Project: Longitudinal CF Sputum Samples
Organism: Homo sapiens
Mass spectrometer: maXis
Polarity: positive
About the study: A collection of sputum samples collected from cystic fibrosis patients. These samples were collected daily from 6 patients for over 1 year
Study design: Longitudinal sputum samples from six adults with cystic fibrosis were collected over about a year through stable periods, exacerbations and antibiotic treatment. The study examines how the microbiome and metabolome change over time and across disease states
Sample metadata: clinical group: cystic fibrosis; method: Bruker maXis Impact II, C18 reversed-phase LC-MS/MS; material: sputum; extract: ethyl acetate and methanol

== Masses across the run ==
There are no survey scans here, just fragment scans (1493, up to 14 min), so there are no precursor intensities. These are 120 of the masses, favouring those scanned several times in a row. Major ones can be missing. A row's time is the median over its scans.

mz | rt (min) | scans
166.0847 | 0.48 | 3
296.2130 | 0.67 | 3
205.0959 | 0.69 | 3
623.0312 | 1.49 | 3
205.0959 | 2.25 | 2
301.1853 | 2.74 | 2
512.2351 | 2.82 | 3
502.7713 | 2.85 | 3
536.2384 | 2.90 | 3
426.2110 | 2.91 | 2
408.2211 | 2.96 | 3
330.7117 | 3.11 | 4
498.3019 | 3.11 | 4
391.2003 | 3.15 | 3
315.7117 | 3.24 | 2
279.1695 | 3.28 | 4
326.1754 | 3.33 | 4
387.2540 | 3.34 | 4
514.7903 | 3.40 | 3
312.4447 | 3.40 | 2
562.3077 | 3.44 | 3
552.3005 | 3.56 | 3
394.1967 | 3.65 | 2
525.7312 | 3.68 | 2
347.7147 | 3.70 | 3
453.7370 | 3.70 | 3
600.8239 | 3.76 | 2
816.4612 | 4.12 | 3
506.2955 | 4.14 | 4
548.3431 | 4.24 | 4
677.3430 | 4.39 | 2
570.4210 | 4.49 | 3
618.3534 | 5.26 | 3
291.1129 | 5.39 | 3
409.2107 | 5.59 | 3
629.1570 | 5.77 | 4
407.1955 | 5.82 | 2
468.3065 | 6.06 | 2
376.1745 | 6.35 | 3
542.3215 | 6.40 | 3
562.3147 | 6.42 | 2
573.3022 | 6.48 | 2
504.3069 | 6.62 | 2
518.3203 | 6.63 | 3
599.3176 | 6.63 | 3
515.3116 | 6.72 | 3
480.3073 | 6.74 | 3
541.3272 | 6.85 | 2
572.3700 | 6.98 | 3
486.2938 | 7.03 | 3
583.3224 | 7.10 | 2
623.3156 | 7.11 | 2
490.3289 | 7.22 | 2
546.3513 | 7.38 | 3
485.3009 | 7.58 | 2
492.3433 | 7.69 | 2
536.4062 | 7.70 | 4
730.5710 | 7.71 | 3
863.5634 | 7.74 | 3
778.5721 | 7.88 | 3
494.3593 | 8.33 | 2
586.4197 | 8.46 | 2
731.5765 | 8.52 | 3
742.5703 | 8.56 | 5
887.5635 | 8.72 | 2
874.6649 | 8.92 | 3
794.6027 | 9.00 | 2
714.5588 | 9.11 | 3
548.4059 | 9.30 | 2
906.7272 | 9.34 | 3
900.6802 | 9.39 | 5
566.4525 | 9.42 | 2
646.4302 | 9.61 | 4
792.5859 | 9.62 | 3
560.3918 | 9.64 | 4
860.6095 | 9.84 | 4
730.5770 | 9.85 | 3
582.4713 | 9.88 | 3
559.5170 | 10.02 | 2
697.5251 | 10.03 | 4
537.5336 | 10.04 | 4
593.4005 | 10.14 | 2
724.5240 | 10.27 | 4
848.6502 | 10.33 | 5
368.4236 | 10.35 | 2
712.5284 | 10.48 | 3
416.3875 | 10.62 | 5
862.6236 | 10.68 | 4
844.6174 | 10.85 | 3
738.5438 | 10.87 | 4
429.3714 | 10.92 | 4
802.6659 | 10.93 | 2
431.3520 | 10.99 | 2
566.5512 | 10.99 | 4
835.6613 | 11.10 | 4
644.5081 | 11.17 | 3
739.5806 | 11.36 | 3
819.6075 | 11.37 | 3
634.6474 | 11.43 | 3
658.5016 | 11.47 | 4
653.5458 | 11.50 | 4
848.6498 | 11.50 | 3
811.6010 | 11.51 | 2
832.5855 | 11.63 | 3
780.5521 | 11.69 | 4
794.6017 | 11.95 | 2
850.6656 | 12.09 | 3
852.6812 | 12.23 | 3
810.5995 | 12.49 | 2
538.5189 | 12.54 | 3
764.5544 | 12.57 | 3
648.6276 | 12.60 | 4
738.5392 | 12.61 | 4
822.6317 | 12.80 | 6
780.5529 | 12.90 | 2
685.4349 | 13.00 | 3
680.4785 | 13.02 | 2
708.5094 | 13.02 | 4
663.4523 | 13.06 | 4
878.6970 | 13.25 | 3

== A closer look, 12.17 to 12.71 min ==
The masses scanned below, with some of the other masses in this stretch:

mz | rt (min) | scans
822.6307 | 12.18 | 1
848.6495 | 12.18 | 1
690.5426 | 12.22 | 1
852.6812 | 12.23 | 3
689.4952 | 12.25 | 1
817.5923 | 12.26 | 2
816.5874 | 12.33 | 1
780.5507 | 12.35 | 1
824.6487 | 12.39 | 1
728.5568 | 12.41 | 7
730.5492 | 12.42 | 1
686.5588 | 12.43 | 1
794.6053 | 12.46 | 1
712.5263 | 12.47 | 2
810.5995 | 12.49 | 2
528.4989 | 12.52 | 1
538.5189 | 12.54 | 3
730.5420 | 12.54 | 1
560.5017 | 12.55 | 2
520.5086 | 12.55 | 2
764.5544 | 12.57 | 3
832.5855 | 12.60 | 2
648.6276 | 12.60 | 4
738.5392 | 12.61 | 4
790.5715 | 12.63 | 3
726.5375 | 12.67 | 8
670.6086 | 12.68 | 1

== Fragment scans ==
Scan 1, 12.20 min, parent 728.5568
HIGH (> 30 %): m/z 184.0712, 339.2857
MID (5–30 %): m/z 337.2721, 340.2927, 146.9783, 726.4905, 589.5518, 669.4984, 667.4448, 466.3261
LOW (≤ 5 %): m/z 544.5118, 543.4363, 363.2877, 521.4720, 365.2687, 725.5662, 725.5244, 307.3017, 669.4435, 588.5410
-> Tentative composition C41H79NO7P+.
Assigned peaks:
184.0712: C5H15NO4P+
337.2721: C21H37O3+
339.2857: C21H39O3+
363.2877: C23H39O3+
466.3261: C23H49NO6P+
589.5518: C39H73O3+

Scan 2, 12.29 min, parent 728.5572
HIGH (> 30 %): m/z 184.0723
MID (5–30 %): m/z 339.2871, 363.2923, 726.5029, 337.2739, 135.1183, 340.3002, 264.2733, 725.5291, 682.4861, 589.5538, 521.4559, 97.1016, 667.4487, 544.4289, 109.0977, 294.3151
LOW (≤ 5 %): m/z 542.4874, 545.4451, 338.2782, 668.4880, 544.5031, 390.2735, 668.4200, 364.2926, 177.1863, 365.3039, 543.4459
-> Tentative composition C41H79NO7P+. (p = 0.58). Class: Glycerophospholipids.
Assigned peaks:
184.0723: C5H15NO4P+
294.3151: C20H40N+
337.2739: C24H35N+•
339.2871: C21H39O3+
521.4559: C33H61O4+
542.4874: C36H64NO2+
544.5031: C36H66NO2+
589.5538: C39H73O3+

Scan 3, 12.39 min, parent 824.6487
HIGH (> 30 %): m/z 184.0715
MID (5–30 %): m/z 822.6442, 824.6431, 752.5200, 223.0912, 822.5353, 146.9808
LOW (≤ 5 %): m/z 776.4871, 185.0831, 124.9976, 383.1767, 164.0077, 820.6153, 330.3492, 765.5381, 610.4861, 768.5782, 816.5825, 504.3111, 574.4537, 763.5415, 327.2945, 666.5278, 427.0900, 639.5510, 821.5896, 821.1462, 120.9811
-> Likely the lipid PC O-40:4 (C48H90NO7P, [M+H]+). (p = 0.75).
Assigned peaks:
124.9976: C2H6O4P+
184.0715: C5H15NO4P+
824.6431: precursor

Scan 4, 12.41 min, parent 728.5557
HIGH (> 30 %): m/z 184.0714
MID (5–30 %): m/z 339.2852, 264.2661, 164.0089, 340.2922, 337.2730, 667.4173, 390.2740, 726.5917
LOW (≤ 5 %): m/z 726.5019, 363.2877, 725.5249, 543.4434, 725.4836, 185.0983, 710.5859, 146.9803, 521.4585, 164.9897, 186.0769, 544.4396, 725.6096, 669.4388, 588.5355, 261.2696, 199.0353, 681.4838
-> C41H79NO7P+; most likely C41H78NO7P as [M+H]+. No structure assigned. (p = 0.75). Class: Glycerophospholipids.
Assigned peaks:
164.0089: C4H7NO4P+
184.0714: C5H15NO4P+
264.2661: C18H34N+
339.2852: C21H39O3+
363.2877: C23H39O3+

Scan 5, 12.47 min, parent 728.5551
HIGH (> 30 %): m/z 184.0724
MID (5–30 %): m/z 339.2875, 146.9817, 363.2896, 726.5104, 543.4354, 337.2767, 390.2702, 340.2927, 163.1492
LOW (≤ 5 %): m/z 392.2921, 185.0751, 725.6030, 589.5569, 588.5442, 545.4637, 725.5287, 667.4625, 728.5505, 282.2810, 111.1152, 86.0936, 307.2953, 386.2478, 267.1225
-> C41H79NO7P+; most likely C41H78NO7P as [M+H]+. No structure assigned. (p = 0.75). Class: Glycerophospholipids.
Assigned peaks:
184.0724: C5H15NO4P+
339.2875: C21H39O3+
363.2896: C26H37N+•
392.2921: C27H38NO+
728.5505: precursor

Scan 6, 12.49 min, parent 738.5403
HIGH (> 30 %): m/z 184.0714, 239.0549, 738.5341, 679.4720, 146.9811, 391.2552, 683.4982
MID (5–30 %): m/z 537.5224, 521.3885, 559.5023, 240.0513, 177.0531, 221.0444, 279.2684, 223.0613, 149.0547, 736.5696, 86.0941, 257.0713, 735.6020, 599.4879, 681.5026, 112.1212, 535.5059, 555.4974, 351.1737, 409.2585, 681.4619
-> A weak lead: PC O-34:5, C42H76NO7P, [M+H]+. (p = 0.65).
Assigned peaks:
177.0531: C10H9O3+
184.0714: C5H15NO4P+
223.0613: C14H9NO2+•
240.0513: C11H13O4P+•
391.2552: C20H40O5P+
521.3885: C28H58O6P+
535.5059: C35H67O3+
559.5023: C37H67O3+

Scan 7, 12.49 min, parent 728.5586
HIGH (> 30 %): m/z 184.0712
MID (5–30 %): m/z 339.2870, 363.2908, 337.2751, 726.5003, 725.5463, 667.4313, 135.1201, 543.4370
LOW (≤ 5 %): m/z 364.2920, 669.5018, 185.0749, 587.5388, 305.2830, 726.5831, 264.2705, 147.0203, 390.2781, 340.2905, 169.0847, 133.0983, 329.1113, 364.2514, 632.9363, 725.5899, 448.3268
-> Tentative composition C41H79NO7P+. (p = 0.58). Class: Glycerophospholipids.
Assigned peaks:
184.0712: C5H15NO4P+
305.2830: C21H37O+
339.2870: C21H39O3+
363.2908: C26H37N+•
587.5388: C39H71O3+

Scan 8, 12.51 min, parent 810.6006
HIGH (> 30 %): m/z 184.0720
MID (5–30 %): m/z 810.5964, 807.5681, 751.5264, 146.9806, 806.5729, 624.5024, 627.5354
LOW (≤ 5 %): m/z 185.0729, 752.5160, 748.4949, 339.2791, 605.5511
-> Likely the lipid PC 38:4 (C46H84NO8P, [M+H]+). (p = 0.82).
Assigned peaks:
184.0720: C5H15NO4P+
751.5264: C43H76O8P+ loss of C3H9N
752.5160: C42H75NO8P+ loss of C4H10
810.5964: precursor

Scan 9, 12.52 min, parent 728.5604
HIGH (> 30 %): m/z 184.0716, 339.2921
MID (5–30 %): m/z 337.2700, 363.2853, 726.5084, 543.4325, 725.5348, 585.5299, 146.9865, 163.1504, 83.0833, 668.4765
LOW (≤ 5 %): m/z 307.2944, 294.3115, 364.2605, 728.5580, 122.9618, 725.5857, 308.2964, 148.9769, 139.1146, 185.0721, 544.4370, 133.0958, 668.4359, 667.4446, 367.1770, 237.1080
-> Tentative composition C41H79NO7P+. (p = 0.89). Class: Glycerophospholipids. This scan alone may not settle the call.
Assigned peaks:
184.0716: C5H15NO4P+
294.3115: C20H40N+
337.2700: C21H37O3+
363.2853: C23H39O3+
585.5299: C36H74O3P+
728.5580: precursor

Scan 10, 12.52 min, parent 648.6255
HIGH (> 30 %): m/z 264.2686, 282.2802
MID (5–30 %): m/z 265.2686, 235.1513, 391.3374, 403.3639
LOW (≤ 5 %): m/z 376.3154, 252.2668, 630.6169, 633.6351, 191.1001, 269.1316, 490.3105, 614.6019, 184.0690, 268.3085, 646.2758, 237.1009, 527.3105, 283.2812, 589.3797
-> Composition C42H82NO3+; not identified further. This scan alone may not settle the call.

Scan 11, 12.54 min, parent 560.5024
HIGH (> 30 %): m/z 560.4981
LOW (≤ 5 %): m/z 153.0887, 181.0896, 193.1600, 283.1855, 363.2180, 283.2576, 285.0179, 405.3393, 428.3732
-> Composition C34H67NNaO3+; not identified further. Another ion of the same compound would help confirm this.

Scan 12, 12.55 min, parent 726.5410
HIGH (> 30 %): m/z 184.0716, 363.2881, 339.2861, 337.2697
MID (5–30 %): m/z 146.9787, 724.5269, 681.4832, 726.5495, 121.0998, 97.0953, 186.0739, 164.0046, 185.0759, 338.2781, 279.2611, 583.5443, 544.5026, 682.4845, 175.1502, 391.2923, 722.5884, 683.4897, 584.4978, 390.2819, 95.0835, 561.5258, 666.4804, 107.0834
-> Tentative composition C41H77NO7P+.
Assigned peaks:
121.0998: C9H13+
184.0716: C5H15NO4P+
337.2697: C21H37O3+
338.2781: C17H41NO3P+
339.2861: C21H39O3+
363.2881: C23H39O3+
391.2923: C21H44O4P+
544.5026: C36H66NO2+
561.5258: C40H67N+•
583.5443: C40H71O2+
584.4978: C38H66NO3+
666.4804: C38H69NO6P+ loss of C3H8O
681.4832: C39H70O7P+ loss of C2H7N

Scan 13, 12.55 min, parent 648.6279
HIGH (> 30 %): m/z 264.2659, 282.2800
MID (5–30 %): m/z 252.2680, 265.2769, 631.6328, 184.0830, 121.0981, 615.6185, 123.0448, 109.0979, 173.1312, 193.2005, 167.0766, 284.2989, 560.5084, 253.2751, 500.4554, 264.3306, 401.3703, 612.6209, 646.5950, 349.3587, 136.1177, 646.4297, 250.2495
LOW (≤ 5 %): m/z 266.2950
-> C42H82NO3+; most likely C42H81NO3 as [M+H]+. No structure assigned. (p = 0.97). Class: Sphingolipids.
Assigned peaks:
173.1312: C13H17+
250.2495: C17H32N+
252.2680: C17H34N+
264.2659: C18H34N+

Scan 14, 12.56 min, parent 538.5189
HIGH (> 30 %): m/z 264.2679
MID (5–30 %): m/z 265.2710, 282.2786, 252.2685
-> ceramide; Cer 18:1;O2/16:0; C34H67NO3; [M+H]+.
Assigned peaks:
264.2679: C18H34N+
282.2786: C18H36NO+

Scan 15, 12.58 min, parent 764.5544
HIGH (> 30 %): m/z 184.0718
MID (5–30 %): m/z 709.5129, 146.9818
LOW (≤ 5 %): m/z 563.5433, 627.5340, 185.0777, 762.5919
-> Tentative composition C42H80NNaO7P+. (p = 0.64).
Assigned peaks:
146.9818: C4H4O4P+

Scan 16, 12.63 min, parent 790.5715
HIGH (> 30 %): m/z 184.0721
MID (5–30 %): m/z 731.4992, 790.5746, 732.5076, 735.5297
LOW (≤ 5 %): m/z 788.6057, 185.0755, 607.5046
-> Tentative composition C44H82NNaO7P+. (p = 0.74). Class: Glycerophospholipids.
Assigned peaks:
735.5297: C43H76O7P+
790.5746: precursor

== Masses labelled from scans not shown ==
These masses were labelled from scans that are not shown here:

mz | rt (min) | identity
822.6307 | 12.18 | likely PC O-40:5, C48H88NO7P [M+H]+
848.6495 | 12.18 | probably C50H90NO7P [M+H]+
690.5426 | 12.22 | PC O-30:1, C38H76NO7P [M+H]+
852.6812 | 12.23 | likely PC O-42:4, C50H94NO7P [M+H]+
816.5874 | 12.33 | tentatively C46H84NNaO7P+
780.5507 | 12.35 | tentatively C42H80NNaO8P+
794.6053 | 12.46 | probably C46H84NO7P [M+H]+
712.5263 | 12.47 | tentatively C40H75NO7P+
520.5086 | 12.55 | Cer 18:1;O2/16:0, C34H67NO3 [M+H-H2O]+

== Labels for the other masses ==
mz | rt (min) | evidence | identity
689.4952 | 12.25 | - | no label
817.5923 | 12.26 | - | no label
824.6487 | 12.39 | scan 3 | likely PC O-40:4, C48H90NO7P [M+H]+
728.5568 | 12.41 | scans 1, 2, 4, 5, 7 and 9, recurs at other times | probably C41H78NO7P [M+H]+ (perhaps background, or a peak's tail)
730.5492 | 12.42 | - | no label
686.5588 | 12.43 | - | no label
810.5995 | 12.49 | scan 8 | likely PC 38:4, C46H84NO8P [M+H]+
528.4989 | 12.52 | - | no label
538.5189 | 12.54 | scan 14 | Cer 18:1;O2/16:0, C34H67NO3 [M+H]+
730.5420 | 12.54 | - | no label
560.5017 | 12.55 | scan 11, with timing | probably [M+Na]+ of the molecule that gives 538.5189 (Cer 18:1;O2/16:0)
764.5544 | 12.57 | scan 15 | tentatively C42H80NNaO7P+
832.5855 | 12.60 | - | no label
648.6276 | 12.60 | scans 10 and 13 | probably C42H81NO3 [M+H]+
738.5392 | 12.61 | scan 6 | tentatively PC O-34:5, C42H76NO7P [M+H]+
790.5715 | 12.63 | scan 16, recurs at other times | tentatively C44H82NNaO7P+ (perhaps background, or a peak's tail)
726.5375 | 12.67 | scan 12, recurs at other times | tentatively C41H77NO7P+ (perhaps background, or a peak's tail)
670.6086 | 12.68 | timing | probably [M+Na]+ of the molecule that gives 648.6276 (C42H81NO3)

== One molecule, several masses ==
- At 12.54 min, 2 masses probably come from one molecule, Cer 18:1;O2/16:0 (C34H67NO3): 538.5189 [M+H]+ and 560.5017 [M+Na]+.
- At 12.60 min, 2 masses probably come from one molecule, C42H81NO3: 648.6276 [M+H]+ and 670.6086 [M+Na]+.